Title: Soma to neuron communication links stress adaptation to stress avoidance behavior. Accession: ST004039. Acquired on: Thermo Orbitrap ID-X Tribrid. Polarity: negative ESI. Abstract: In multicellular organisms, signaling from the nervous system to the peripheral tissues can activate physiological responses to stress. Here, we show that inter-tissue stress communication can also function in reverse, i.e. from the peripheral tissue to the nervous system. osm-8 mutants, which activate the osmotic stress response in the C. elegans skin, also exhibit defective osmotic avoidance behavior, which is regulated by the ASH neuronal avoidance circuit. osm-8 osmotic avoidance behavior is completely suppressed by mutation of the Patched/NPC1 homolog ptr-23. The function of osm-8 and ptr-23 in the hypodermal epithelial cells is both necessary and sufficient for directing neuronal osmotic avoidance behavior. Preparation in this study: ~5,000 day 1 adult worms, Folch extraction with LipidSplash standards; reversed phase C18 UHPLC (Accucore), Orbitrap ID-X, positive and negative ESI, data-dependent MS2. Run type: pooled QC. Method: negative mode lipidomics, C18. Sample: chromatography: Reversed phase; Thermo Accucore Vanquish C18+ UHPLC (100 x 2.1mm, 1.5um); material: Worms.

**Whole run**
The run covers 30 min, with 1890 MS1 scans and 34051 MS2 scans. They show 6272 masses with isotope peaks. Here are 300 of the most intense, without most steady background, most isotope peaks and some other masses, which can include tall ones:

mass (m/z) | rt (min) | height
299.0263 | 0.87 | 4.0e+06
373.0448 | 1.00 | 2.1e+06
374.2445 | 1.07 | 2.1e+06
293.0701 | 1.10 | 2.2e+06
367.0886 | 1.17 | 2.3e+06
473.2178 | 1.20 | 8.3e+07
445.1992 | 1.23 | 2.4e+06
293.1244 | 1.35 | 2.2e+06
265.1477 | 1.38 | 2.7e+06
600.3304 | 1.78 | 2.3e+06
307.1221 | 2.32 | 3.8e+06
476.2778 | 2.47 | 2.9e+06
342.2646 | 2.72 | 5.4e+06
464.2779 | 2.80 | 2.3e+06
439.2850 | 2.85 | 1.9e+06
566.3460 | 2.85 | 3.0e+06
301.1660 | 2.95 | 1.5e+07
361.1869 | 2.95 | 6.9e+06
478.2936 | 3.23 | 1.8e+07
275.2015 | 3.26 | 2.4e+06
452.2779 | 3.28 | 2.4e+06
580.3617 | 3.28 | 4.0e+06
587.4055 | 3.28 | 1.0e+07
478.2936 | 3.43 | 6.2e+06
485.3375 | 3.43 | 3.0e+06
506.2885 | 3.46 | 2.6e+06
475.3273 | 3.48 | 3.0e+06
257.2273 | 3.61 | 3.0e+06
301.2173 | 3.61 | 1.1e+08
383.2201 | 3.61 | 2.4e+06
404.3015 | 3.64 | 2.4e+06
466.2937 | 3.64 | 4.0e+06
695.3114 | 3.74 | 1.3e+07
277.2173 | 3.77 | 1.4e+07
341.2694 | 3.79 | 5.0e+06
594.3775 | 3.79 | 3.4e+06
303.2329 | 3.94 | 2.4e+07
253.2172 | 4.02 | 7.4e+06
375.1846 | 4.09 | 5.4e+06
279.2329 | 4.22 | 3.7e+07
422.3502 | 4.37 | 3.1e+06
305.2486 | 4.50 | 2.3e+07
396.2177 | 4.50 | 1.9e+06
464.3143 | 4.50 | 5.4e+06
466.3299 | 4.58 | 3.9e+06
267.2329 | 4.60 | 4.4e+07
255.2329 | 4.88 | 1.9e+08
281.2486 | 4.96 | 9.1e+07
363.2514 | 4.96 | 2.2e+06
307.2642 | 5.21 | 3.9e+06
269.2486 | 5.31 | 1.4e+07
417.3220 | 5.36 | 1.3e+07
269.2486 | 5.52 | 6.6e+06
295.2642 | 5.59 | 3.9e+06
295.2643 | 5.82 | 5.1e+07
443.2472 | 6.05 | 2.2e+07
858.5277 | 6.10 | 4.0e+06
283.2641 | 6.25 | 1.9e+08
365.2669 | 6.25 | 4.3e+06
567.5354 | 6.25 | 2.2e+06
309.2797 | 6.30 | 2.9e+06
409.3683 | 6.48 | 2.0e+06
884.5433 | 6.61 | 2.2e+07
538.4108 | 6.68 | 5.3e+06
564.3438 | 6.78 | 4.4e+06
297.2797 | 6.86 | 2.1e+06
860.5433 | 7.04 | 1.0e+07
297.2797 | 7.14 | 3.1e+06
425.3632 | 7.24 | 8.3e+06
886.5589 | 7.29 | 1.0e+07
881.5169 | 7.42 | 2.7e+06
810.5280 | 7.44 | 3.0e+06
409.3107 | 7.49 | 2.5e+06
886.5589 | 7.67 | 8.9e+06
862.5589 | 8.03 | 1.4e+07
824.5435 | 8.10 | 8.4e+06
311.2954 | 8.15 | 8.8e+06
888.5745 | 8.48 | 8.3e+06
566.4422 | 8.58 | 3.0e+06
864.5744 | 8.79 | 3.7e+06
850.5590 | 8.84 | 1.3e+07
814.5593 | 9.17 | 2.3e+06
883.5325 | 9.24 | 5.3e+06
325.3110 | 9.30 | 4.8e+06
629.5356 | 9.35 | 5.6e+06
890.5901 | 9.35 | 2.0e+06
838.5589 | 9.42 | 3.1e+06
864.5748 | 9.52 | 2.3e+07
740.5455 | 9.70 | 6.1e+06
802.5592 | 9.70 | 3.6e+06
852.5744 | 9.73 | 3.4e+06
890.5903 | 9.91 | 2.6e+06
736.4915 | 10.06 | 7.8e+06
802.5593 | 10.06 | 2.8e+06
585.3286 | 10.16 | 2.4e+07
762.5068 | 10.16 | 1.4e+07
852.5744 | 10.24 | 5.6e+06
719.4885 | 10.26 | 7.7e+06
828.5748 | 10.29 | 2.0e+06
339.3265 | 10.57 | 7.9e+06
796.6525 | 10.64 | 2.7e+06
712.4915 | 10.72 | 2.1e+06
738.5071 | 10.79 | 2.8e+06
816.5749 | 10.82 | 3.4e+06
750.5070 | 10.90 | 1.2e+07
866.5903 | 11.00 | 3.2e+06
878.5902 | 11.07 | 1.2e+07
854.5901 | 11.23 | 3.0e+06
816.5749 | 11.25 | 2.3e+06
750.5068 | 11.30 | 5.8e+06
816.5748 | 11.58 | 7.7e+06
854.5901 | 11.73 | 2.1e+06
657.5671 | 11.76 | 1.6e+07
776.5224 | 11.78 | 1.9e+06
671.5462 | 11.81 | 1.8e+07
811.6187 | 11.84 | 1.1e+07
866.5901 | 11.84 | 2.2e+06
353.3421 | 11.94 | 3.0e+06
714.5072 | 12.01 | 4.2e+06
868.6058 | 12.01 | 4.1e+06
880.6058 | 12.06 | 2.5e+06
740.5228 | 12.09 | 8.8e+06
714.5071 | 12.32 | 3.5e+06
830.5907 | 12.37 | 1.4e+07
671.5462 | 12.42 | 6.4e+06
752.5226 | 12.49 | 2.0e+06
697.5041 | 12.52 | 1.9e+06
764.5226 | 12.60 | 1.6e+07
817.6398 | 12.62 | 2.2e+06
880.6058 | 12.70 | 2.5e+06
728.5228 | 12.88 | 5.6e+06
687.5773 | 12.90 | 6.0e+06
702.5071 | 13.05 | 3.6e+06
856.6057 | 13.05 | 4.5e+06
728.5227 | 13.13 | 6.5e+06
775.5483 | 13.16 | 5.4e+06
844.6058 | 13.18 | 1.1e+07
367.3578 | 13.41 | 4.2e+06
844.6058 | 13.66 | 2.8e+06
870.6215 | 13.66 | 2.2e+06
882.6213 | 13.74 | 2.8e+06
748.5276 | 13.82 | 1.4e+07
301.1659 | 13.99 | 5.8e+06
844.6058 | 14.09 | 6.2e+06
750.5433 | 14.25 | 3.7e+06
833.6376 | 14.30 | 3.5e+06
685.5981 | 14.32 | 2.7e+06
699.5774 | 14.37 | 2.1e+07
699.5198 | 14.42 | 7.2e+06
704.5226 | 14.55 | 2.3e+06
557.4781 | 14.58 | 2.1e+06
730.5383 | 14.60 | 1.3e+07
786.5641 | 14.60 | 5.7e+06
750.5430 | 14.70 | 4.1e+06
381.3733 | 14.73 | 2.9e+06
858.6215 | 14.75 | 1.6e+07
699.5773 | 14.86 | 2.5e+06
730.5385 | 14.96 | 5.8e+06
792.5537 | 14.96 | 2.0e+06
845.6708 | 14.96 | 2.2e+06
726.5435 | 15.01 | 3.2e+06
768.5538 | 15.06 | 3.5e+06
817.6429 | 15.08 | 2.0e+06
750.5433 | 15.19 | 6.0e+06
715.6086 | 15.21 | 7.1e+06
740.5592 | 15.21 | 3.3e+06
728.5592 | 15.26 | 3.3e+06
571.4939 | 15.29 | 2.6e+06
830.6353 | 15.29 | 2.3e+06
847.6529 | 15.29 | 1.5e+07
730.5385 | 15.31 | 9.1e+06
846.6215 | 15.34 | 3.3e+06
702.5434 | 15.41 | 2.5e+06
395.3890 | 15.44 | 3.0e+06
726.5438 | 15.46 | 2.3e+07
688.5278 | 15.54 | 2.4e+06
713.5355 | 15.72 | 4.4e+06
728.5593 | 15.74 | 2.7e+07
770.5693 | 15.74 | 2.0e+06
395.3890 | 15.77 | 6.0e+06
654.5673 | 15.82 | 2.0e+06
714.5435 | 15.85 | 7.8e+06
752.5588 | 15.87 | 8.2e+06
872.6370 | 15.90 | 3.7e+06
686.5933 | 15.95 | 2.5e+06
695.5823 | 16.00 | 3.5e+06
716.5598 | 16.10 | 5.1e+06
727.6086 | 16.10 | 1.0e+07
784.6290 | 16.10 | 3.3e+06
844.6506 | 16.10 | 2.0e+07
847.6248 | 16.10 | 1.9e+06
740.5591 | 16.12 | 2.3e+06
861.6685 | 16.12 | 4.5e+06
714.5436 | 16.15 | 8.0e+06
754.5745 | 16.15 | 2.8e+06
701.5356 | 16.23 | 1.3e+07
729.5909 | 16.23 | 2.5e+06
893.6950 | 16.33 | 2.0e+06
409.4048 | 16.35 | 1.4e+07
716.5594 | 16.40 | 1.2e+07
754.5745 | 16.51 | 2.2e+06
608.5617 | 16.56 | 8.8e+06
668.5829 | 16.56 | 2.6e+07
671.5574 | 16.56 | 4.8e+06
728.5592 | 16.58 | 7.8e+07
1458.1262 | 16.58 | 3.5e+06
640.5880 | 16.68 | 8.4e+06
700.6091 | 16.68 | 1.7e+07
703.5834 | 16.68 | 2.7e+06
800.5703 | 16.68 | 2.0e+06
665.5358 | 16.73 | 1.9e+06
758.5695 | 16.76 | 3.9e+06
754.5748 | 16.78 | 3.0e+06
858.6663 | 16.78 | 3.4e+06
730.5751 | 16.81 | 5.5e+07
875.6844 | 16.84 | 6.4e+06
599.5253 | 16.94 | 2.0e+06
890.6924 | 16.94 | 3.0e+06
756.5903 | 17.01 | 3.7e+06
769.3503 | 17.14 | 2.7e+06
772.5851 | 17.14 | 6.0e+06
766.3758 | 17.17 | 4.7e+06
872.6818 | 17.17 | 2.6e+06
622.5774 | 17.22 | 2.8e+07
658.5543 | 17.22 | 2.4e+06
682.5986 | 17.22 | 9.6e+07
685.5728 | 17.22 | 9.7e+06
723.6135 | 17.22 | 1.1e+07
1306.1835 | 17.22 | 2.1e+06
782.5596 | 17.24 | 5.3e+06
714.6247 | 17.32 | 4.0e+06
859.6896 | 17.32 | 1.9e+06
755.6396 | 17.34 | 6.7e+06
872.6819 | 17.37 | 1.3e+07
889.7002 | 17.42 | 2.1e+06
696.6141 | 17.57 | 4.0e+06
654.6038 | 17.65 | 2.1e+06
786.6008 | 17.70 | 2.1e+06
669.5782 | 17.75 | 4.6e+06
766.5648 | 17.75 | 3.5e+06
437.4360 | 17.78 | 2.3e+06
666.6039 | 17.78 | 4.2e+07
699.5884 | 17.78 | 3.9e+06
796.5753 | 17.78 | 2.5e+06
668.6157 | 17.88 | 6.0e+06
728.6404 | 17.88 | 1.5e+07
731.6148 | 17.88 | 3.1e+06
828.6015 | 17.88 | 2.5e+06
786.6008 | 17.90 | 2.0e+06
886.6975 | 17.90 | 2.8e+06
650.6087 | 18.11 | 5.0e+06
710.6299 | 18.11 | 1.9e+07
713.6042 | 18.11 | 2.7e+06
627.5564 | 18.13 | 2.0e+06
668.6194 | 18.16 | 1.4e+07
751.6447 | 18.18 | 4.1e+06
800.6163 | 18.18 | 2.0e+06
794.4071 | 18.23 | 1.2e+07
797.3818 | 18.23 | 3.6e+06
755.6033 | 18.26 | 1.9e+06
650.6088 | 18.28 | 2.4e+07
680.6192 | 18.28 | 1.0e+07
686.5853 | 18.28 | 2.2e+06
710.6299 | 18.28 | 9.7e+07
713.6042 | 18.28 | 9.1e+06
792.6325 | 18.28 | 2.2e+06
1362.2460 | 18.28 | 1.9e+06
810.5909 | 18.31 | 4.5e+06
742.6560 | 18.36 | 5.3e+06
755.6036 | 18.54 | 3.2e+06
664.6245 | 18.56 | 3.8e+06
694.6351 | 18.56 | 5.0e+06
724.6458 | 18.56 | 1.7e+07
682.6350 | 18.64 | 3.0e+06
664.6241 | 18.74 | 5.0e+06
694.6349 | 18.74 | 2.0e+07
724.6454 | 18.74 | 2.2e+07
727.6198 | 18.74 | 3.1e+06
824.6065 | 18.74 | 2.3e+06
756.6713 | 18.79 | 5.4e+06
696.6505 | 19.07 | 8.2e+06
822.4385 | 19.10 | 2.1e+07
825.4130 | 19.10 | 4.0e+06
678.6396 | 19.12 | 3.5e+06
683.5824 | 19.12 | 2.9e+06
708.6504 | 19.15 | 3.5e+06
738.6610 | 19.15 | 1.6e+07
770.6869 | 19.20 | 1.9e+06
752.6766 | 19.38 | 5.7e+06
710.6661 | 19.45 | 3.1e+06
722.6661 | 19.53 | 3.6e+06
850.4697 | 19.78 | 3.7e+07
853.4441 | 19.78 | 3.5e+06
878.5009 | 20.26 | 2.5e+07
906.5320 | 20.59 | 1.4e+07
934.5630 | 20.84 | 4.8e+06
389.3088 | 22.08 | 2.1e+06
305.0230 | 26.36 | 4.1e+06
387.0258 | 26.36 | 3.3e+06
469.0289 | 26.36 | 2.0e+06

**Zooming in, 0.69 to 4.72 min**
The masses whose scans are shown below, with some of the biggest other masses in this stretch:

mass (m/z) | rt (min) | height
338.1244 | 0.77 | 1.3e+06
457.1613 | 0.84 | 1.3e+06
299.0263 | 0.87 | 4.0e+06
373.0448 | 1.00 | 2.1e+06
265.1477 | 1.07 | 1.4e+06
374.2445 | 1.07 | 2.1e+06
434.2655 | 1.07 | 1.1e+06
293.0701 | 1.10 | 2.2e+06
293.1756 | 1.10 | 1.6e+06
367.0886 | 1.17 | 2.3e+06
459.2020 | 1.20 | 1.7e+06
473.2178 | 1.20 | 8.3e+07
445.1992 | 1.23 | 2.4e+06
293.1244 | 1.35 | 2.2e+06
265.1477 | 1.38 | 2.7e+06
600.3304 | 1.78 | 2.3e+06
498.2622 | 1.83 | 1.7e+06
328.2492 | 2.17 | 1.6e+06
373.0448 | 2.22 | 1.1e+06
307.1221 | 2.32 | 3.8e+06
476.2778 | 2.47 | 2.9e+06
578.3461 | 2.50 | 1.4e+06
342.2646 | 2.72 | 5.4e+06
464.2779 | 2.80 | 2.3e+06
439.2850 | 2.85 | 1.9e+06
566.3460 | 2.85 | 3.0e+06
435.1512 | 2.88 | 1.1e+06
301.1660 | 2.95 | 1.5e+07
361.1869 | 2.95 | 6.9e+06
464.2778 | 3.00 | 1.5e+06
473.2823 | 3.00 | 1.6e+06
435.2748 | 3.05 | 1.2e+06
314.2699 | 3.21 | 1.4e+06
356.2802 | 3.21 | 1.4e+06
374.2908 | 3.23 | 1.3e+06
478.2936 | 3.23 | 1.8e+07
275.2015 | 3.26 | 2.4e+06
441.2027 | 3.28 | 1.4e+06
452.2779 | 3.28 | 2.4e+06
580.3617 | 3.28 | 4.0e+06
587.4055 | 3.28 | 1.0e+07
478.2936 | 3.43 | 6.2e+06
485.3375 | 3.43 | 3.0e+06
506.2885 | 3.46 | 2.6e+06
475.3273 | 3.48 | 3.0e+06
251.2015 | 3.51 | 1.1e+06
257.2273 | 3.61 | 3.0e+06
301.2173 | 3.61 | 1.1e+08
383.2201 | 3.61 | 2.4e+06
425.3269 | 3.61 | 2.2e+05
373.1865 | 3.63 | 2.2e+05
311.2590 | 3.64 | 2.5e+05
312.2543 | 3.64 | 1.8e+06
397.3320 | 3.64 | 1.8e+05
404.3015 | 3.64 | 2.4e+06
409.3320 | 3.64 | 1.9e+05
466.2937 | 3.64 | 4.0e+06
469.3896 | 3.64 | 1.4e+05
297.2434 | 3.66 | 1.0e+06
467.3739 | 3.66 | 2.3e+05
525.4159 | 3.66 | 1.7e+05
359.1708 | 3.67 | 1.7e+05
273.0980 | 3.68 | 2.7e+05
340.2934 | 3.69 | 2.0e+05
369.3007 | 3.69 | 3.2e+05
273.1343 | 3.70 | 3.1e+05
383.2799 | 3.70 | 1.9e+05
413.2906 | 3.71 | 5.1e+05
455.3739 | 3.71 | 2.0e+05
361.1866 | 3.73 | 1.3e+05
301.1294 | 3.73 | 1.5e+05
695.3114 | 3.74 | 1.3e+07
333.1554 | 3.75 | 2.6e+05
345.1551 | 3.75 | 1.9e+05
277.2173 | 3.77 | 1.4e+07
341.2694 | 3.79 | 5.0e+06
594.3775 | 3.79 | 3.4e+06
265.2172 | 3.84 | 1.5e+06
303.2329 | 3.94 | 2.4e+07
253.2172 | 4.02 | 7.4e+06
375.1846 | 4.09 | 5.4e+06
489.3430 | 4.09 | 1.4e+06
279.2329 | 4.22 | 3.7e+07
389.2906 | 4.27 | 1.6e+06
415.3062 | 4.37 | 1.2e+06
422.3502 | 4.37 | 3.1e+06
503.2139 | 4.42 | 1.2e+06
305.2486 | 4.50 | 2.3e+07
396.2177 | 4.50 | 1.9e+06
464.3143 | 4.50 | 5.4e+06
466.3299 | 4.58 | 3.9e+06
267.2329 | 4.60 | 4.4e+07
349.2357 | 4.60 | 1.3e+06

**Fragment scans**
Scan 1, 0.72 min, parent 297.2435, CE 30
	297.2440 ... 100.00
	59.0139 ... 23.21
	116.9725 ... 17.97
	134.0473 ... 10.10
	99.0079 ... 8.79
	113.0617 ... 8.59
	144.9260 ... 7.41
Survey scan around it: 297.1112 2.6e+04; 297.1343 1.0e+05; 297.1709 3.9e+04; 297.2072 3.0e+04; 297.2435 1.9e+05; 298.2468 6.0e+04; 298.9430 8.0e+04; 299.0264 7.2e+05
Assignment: Tentative composition C18H33O3-. This scan alone may not settle the call. The spectrum may be mixed.
Peak formulas, by exact mass:
  297.2440 C18H33O3- (precursor)
  113.0617 C6H9O2-
  99.0079 C4H3O3-
  59.0139 C2H3O2-

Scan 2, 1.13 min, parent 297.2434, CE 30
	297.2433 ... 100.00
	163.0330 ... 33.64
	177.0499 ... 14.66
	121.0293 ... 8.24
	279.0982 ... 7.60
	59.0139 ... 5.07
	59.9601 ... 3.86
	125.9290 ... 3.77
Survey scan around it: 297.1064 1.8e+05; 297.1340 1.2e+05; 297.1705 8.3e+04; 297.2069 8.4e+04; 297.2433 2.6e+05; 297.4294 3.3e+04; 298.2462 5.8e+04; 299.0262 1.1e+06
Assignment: The ion is C18H33O3-. This scan alone may not settle the call. The spectrum may be mixed.

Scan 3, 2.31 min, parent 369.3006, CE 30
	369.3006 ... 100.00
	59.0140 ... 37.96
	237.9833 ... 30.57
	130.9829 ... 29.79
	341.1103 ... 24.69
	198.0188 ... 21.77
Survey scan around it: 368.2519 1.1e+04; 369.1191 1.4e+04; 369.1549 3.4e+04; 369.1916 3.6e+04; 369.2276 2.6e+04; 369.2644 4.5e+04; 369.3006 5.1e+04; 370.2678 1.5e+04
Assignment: The ion is C22H41O4-. The spectrum may be mixed.

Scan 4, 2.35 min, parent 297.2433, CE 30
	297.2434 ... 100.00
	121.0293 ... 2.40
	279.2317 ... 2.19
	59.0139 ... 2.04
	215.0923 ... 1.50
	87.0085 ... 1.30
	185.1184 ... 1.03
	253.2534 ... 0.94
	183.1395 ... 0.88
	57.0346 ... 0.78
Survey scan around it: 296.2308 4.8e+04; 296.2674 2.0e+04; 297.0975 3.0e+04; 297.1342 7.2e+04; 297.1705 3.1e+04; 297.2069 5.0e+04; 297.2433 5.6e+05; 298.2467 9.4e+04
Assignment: C18H33O3-; most likely C18H34O3 as [M-H]-. No structure assigned.
Peak formulas, by exact mass:
  297.2434 C18H33O3- (precursor)
  253.2534 C17H33O- loss of CO2
  185.1184 C10H17O3-
  183.1395 C11H19O2-
  87.0085 C3H3O3-
  59.0139 C2H3O2-
  57.0346 C3H5O-

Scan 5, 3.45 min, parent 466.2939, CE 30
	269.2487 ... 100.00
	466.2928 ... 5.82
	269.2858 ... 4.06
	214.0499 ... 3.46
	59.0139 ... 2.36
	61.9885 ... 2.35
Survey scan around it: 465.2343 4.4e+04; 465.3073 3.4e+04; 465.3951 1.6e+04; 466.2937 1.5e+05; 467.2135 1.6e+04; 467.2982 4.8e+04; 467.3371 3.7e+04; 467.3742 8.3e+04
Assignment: [M-H]- of LPE 17:0, C22H46NO7P (rule-based lipid annotation). Branching and the place of the chain on the backbone are not determined.
Peak formulas, by exact mass:
  466.2928 C22H45NO7P- (precursor)
  269.2858 C18H37O-
  269.2487 C17H33O2-

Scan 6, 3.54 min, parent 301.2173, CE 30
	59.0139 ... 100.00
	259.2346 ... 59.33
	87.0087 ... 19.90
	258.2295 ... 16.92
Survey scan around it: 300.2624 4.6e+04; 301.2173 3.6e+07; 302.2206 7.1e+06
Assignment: C20H29O2-; most likely C20H30O2 as [M-H]-. No structure assigned. This scan alone may not settle the call.
Peak formulas, by exact mass:
  59.0139 C2H3O2-

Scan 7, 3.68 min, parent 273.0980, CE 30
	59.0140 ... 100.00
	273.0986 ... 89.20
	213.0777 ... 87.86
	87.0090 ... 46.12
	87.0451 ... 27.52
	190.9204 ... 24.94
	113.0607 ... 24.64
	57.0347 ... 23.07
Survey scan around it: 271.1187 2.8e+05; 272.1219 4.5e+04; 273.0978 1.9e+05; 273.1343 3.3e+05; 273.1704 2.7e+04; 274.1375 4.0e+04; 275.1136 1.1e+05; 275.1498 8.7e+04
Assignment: The ion is C12H17O7-.
Peak formulas, by exact mass:
  273.0986 C12H17O7- (precursor)
  213.0777 C10H13O5- loss of C2H4O2
  113.0607 C6H9O2-
  87.0451 C4H7O2-
  87.0090 C3H3O3-
  59.0140 C2H3O2-
  57.0347 C3H5O-

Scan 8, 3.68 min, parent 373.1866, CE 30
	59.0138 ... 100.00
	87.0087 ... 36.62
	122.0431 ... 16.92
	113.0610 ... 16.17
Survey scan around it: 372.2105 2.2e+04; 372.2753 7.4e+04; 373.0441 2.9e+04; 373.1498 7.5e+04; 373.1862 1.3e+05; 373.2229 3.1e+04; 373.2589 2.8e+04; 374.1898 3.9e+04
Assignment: The ion is C18H29O8-.
Peak formulas, by exact mass:
  113.0610 C6H9O2-
  87.0087 C3H3O3-
  59.0138 C2H3O2-

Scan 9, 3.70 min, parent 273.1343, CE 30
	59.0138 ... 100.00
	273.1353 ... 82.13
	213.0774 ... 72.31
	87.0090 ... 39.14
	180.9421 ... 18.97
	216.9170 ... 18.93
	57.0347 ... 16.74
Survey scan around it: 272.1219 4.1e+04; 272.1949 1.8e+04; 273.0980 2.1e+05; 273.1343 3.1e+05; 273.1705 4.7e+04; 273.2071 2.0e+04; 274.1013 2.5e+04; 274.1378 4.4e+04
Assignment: The ion is C13H21O6-.
Peak formulas, by exact mass:
  273.1353 C13H21O6- (precursor)
  213.0774 C10H13O5- loss of C3H8O
  87.0090 C3H3O3-
  59.0138 C2H3O2-
  57.0347 C3H5O-

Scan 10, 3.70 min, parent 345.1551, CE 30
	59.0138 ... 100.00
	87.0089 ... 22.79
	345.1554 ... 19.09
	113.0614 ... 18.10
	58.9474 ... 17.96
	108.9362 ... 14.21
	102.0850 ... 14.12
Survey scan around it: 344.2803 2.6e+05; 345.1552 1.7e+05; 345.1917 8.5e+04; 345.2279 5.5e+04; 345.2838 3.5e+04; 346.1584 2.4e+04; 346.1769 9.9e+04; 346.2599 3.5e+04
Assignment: The ion is C16H25O8-.
Peak formulas, by exact mass:
  345.1554 C16H25O8- (precursor)
  113.0614 C6H9O2-
  87.0089 C3H3O3-
  59.0138 C2H3O2-

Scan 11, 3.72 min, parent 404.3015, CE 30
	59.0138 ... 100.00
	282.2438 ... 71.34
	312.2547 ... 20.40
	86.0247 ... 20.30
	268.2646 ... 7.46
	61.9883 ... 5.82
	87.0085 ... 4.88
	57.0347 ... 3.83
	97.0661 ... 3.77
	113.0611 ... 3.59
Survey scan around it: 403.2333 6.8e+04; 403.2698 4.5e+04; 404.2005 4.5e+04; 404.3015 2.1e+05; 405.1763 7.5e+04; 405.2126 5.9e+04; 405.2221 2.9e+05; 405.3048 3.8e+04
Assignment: The ion is C21H42NO6-. This ion alone may not settle the call.
Peak formulas, by exact mass:
  312.2547 C18H34NO3- loss of C3H8O3
  282.2438 C17H32NO2-
  268.2646 C17H34NO-
  87.0085 C3H3O3-
  86.0247 C3H4NO2-
  59.0138 C2H3O2-

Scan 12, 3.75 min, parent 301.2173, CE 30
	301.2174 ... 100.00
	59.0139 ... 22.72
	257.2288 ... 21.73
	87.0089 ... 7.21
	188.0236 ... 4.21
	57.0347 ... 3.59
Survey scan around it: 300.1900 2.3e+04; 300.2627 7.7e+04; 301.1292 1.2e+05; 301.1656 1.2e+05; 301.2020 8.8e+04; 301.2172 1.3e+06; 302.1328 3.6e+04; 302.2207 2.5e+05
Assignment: The ion is C20H29O2-. This scan alone may not settle the call.

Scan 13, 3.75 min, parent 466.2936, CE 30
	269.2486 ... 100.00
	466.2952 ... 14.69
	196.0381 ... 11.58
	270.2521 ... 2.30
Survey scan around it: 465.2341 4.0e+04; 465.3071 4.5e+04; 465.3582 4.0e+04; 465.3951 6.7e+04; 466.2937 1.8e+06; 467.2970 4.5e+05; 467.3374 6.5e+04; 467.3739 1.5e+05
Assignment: Fragments are those of a lysophosphatidylethanolamine. Mass fits LPE 17:0, C22H46NO7P, as [M-H]-.
Peak formulas, by exact mass:
  466.2952 C22H45NO7P- (precursor)
  269.2486 C17H33O2-
  196.0381 C5H11NO5P-

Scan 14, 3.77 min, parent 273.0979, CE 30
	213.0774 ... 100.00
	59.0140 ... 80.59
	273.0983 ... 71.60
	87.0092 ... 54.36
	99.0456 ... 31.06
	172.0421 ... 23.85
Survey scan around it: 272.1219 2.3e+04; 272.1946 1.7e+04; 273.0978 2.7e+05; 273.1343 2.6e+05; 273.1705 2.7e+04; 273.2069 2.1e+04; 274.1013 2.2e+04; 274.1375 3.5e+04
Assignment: The ion is C12H17O7-.
Peak formulas, by exact mass:
  273.0983 C12H17O7- (precursor)
  213.0774 C10H13O5- loss of C2H4O2
  99.0456 C5H7O2-
  87.0092 C3H3O3-
  59.0140 C2H3O2-

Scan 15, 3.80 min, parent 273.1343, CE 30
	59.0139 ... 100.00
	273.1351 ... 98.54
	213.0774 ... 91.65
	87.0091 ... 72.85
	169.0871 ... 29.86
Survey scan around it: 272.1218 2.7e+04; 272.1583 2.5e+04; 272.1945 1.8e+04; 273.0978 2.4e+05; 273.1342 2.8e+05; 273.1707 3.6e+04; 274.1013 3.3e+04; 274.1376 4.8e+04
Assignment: The ion is C13H21O6-.
Peak formulas, by exact mass:
  273.1351 C13H21O6- (precursor)
  213.0774 C10H13O5- loss of C3H8O
  169.0871 C9H13O3-
  87.0091 C3H3O3-
  59.0139 C2H3O2-

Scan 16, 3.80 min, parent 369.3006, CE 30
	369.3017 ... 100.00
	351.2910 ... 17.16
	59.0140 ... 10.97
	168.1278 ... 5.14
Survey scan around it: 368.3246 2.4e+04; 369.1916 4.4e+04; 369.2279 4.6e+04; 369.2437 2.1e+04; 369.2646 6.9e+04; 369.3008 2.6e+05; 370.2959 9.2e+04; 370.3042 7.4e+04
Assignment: The ion is C22H41O4-.
Peak formulas, by exact mass:
  369.3017 C22H41O4- (precursor)
  351.2910 C22H39O3- loss of H2O
  59.0140 C2H3O2-

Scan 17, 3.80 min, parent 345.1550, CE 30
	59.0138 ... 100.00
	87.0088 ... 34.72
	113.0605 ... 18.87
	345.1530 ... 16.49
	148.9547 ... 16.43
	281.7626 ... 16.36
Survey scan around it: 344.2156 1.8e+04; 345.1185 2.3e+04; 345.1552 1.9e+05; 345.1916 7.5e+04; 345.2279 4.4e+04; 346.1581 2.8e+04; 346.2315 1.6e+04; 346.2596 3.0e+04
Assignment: Tentative composition C16H25O8-.
Peak formulas, by exact mass:
  345.1530 C16H25O8- (precursor)
  113.0605 C6H9O2-
  87.0088 C3H3O3-
  59.0138 C2H3O2-

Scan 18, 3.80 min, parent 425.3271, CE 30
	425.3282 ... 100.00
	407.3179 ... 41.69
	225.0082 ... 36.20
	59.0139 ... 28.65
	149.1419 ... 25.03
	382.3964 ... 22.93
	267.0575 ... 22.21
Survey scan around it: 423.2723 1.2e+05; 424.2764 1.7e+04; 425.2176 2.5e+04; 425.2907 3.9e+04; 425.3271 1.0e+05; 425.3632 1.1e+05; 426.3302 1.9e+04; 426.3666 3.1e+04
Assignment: Tentative composition C25H45O5-. This scan alone may not settle the call. The spectrum may be mixed.

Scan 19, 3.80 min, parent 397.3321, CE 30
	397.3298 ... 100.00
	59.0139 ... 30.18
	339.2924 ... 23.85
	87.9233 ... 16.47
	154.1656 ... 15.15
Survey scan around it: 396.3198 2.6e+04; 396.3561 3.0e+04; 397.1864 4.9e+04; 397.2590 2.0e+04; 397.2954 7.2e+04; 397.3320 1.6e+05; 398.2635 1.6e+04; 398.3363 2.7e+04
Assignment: Tentative composition C24H45O4-.

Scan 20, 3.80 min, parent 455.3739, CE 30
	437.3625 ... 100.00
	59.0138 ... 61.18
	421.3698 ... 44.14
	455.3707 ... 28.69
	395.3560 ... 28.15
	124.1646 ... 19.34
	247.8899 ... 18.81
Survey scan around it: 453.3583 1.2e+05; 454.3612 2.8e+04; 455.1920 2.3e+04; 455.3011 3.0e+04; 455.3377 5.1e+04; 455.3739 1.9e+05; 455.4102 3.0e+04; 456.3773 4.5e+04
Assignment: The ion is C27H51O5-.
Peak formulas, by exact mass:
  455.3707 C27H51O5- (precursor)
  437.3625 C27H49O4- loss of H2O
  59.0138 C2H3O2-

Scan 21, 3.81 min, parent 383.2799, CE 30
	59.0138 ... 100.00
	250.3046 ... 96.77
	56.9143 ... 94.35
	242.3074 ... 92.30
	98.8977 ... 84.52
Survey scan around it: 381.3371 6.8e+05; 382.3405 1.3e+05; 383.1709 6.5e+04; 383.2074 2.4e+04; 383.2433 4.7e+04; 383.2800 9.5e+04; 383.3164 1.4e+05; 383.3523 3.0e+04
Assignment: Tentative composition C22H39O5-. The spectrum may be mixed.

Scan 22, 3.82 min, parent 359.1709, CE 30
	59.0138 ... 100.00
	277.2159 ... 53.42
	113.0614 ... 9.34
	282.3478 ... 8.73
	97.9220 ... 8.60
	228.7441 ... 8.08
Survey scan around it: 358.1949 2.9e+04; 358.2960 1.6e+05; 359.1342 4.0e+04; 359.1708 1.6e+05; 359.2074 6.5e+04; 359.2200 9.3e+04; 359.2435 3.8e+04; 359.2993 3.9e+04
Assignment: The ion is C17H27O8-. This scan alone may not settle the call. The spectrum may be mixed.
Peak formulas, by exact mass:
  113.0614 C6H9O2-
  59.0138 C2H3O2-

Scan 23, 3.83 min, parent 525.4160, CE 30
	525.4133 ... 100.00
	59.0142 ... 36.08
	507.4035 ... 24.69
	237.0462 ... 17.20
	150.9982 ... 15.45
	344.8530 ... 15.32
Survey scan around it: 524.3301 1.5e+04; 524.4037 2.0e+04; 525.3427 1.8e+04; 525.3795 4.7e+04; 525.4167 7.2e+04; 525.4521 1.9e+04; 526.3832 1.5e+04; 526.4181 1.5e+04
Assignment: Tentative composition C31H57O6-. This scan alone may not settle the call. The spectrum may be mixed.

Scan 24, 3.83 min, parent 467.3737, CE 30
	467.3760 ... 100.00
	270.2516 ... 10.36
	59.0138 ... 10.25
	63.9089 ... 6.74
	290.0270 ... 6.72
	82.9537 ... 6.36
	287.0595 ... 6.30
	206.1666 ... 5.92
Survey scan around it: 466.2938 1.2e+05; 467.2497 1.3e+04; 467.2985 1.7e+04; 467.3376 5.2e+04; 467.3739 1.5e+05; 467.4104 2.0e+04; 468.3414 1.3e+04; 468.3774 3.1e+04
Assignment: Tentative composition C28H51O5-. This scan alone may not settle the call.

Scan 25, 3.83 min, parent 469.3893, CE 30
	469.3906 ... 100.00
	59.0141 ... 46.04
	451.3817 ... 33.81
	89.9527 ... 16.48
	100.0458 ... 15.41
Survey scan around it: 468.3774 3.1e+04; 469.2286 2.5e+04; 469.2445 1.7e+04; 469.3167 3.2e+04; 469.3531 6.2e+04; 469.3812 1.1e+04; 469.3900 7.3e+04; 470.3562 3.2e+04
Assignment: The ion is C28H53O5-. This scan alone may not settle the call. The spectrum may be mixed.

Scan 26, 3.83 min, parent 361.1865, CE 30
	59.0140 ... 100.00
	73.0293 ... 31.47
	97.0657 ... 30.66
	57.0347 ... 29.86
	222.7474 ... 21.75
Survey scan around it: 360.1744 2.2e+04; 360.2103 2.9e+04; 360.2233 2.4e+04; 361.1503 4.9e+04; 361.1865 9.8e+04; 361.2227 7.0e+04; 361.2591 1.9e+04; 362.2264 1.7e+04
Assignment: The ion is C17H29O8-.
Peak formulas, by exact mass:
  97.0657 C6H9O-
  73.0293 C3H5O2-
  59.0140 C2H3O2-
  57.0347 C3H5O-

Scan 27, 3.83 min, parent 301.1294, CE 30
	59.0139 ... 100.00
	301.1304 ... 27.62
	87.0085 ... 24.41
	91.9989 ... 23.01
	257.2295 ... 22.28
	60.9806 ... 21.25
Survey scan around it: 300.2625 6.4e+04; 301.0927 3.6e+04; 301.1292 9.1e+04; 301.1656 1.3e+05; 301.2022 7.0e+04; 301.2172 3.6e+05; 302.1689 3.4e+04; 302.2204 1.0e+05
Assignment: Tentative composition C14H21O7-. This scan alone may not settle the call. The spectrum may be mixed.
Peak formulas, by exact mass:
  301.1304 C14H21O7- (precursor)
  87.0085 C3H3O3-
  59.0139 C2H3O2-

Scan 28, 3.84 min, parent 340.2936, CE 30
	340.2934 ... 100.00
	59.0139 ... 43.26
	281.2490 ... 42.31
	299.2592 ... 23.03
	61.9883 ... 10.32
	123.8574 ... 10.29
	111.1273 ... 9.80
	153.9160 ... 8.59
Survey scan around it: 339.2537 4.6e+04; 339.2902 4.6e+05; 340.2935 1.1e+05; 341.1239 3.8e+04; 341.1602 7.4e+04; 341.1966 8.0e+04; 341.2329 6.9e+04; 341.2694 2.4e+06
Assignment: Tentative composition C21H39O3-. The selected precursor is its M+1 isotope peak.

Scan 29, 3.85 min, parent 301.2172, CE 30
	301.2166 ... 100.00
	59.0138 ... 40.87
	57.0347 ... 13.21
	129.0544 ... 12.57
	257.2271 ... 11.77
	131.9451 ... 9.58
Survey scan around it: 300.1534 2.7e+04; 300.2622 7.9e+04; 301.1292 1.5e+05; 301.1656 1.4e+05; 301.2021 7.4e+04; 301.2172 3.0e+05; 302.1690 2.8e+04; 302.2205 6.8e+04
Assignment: C20H29O2-; most likely C20H30O2 as [M-H]-. No structure assigned. The spectrum may be mixed.
Peak formulas, by exact mass:
  301.2166 C20H29O2- (precursor)
  257.2271 C19H29- loss of CO2
  59.0138 C2H3O2-
  57.0347 C3H5O-

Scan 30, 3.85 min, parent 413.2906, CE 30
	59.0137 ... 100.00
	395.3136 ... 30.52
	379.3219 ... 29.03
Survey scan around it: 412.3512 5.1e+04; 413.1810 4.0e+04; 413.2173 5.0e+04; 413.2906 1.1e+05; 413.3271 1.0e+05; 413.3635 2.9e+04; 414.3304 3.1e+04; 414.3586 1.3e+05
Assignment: The ion is C23H41O6-. This scan alone may not settle the call. The spectrum may be mixed.
Peak formulas, by exact mass:
  59.0137 C2H3O2-

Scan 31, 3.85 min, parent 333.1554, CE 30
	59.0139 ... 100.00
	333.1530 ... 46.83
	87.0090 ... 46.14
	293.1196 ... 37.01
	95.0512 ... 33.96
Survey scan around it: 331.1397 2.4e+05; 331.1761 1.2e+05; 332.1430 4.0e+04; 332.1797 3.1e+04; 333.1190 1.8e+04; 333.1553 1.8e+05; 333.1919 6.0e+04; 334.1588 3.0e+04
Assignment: Tentative composition C15H25O8-.
Peak formulas, by exact mass:
  333.1530 C15H25O8- (precursor)
  87.0090 C3H3O3-
  59.0139 C2H3O2-

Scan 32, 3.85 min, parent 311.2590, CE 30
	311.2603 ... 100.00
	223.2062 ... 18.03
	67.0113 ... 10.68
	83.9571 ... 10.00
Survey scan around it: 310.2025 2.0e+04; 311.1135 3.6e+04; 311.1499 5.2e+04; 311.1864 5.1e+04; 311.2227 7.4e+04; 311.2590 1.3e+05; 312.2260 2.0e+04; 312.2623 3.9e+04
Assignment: Tentative composition C19H35O3-. The spectrum may be mixed.

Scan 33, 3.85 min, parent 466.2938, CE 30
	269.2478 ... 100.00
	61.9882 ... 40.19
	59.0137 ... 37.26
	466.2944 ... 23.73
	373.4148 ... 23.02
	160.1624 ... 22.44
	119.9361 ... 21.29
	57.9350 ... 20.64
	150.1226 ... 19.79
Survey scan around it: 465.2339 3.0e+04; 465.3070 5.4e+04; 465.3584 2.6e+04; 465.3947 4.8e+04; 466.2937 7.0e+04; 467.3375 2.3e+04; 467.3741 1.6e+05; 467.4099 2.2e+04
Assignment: The ion is C22H45NO7P-. Class: Glycerophospholipids. This scan alone may not settle the call.
Peak formulas, by exact mass:
  466.2944 C22H45NO7P- (precursor)
  269.2478 C17H33O2-
  59.0137 C2H3O2-

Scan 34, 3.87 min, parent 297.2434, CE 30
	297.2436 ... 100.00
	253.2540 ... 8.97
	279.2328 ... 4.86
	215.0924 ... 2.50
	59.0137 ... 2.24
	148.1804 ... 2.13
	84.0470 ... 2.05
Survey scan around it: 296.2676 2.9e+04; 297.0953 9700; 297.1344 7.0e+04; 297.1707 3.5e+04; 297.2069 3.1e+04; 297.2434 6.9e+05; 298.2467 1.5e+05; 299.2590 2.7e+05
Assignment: C18H33O3-; most likely C18H34O3 as [M-H]-. No structure assigned. Class: Fatty Acyls.
Possible structures for C18H34O3 [M-H]- (probability):
  12-Oxooctadecanoic acid, CCCCCCC(=O)CCCCCCCCCCC(=O)O (0.14)
  18-oxooctadecanoic acid, O=CCCCCCCCCCCCCCCCCC(=O)O (0.09)
  4-Oxooctadecanoic acid, CCCCCCCCCCCCCCC(=O)CCC(=O)O (0.08)
  5-Ketostearic acid, CCCCCCCCCCCCCC(=O)CCCC(=O)O (0.05)
  none of these (0.64)
Peak formulas, by exact mass:
  297.2436 C18H33O3- (precursor)
  279.2328 C18H31O2- loss of H2O
  253.2540 C17H33O- loss of CO2
  59.0137 C2H3O2-

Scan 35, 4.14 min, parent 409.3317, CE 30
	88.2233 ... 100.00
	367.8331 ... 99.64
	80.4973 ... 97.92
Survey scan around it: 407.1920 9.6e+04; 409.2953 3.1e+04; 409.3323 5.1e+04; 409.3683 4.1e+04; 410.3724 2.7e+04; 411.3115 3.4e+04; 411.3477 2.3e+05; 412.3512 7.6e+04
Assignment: Tentative composition C25H45O4-. This scan alone may not settle the call. The spectrum may be mixed.

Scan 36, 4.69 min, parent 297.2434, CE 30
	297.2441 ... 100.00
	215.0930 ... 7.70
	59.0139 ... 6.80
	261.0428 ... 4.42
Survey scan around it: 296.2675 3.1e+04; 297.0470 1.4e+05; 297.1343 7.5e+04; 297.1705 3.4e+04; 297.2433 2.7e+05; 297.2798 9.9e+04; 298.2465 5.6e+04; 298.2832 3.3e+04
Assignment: The ion is C18H33O3-. This scan alone may not settle the call. The spectrum may be mixed.

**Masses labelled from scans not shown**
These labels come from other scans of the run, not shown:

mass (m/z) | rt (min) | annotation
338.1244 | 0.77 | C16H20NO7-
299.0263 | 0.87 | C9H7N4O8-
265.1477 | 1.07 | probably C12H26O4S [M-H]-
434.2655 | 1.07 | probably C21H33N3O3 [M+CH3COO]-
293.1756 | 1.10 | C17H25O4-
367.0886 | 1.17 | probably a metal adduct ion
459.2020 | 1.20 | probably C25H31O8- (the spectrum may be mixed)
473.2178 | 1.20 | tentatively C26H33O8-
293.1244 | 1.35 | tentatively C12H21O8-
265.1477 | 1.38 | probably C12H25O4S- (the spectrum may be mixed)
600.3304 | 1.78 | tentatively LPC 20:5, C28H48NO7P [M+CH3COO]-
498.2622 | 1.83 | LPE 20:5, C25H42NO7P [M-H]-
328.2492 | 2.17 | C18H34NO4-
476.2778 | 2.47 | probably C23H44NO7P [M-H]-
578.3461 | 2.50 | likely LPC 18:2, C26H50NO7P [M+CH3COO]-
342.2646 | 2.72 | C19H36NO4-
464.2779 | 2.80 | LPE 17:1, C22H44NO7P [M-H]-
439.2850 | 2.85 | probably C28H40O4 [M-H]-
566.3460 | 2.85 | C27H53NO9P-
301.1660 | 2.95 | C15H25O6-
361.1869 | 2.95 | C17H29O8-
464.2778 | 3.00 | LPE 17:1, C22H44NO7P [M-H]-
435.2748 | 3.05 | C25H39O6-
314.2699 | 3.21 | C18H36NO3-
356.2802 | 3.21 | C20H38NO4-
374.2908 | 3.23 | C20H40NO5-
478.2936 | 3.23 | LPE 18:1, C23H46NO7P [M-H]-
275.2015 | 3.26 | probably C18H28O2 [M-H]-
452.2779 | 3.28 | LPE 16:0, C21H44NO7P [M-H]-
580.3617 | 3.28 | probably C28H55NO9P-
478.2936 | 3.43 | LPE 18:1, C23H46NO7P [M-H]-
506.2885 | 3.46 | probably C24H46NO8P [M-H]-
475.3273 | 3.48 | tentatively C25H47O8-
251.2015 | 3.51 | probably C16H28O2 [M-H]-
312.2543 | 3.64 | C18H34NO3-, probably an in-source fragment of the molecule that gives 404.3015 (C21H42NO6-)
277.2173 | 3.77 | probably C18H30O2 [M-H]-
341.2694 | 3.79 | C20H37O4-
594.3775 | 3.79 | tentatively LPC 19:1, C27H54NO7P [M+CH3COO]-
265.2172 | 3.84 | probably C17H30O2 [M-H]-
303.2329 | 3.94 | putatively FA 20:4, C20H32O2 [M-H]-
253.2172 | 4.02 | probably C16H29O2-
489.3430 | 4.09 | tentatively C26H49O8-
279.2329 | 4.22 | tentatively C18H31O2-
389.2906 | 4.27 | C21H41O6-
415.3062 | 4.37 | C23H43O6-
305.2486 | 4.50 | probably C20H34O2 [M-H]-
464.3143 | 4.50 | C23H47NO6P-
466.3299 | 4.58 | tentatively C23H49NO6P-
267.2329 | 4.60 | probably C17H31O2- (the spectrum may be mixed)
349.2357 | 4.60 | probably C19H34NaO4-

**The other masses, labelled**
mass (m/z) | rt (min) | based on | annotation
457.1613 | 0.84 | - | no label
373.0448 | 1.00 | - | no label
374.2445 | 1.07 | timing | probably [M-H]- of the molecule that gives 434.2655 (C21H33N3O3)
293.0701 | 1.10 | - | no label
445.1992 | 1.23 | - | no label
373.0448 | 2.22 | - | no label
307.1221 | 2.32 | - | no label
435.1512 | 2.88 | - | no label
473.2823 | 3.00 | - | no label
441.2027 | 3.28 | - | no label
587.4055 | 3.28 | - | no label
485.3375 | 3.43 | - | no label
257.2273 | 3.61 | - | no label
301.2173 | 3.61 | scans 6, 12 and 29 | probably C20H30O2 [M-H]-
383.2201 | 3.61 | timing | probably [M-H+CH3COONa]- of the molecule that gives 301.2173 (C20H30O2)
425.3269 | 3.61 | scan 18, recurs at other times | tentatively C25H45O5- (the spectrum may be mixed) (perhaps background, or a peak's tail)
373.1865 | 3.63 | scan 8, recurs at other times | C18H29O8- (perhaps background, or a peak's tail)
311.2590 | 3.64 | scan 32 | tentatively C19H35O3- (the spectrum may be mixed)
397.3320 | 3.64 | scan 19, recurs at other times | tentatively C24H45O4- (perhaps background, or a peak's tail)
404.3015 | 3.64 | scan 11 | probably C21H42NO6-
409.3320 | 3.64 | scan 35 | tentatively C25H45O4- (the spectrum may be mixed)
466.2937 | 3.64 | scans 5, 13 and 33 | LPE 17:0, C22H46NO7P [M-H]-
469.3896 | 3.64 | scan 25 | probably C28H53O5- (the spectrum may be mixed)
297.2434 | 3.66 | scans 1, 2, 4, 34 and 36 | probably C18H34O3 [M-H]-
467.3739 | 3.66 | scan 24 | tentatively C28H51O5-
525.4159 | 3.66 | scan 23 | tentatively C31H57O6- (the spectrum may be mixed)
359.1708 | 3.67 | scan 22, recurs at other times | probably C17H27O8- (the spectrum may be mixed) (perhaps background, or a peak's tail)
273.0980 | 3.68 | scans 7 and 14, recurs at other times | C12H17O7- (perhaps background, or a peak's tail)
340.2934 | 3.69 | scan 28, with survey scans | probably an isotope peak of 339.2902
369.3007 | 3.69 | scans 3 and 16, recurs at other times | probably C22H41O4- (the spectrum may be mixed) (perhaps background, or a peak's tail)
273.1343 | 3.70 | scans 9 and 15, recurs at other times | C13H21O6- (perhaps background, or a peak's tail)
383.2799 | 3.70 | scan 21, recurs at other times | tentatively C22H39O5- (the spectrum may be mixed) (perhaps background, or a peak's tail)
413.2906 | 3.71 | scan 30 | probably C23H41O6- (the spectrum may be mixed)
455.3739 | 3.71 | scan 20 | C27H51O5-
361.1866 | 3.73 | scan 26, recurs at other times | C17H29O8- (perhaps background, or a peak's tail)
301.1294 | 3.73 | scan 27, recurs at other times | tentatively C14H21O7- (the spectrum may be mixed) (perhaps background, or a peak's tail)
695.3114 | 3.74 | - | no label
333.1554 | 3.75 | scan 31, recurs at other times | tentatively C15H25O8- (perhaps background, or a peak's tail)
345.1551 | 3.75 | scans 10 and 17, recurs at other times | C16H25O8- (perhaps background, or a peak's tail)
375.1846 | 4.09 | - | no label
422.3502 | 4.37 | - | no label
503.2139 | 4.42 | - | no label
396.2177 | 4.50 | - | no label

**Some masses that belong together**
- At 1.07 min, 2 masses probably come from one molecule, C21H33N3O3: 434.2655 [M+CH3COO]- and 374.2445 [M-H]-.
- At 3.61 min, 2 masses probably come from one molecule, C20H30O2: 301.2173 [M-H]- and 383.2201 [M-H+CH3COONa]-.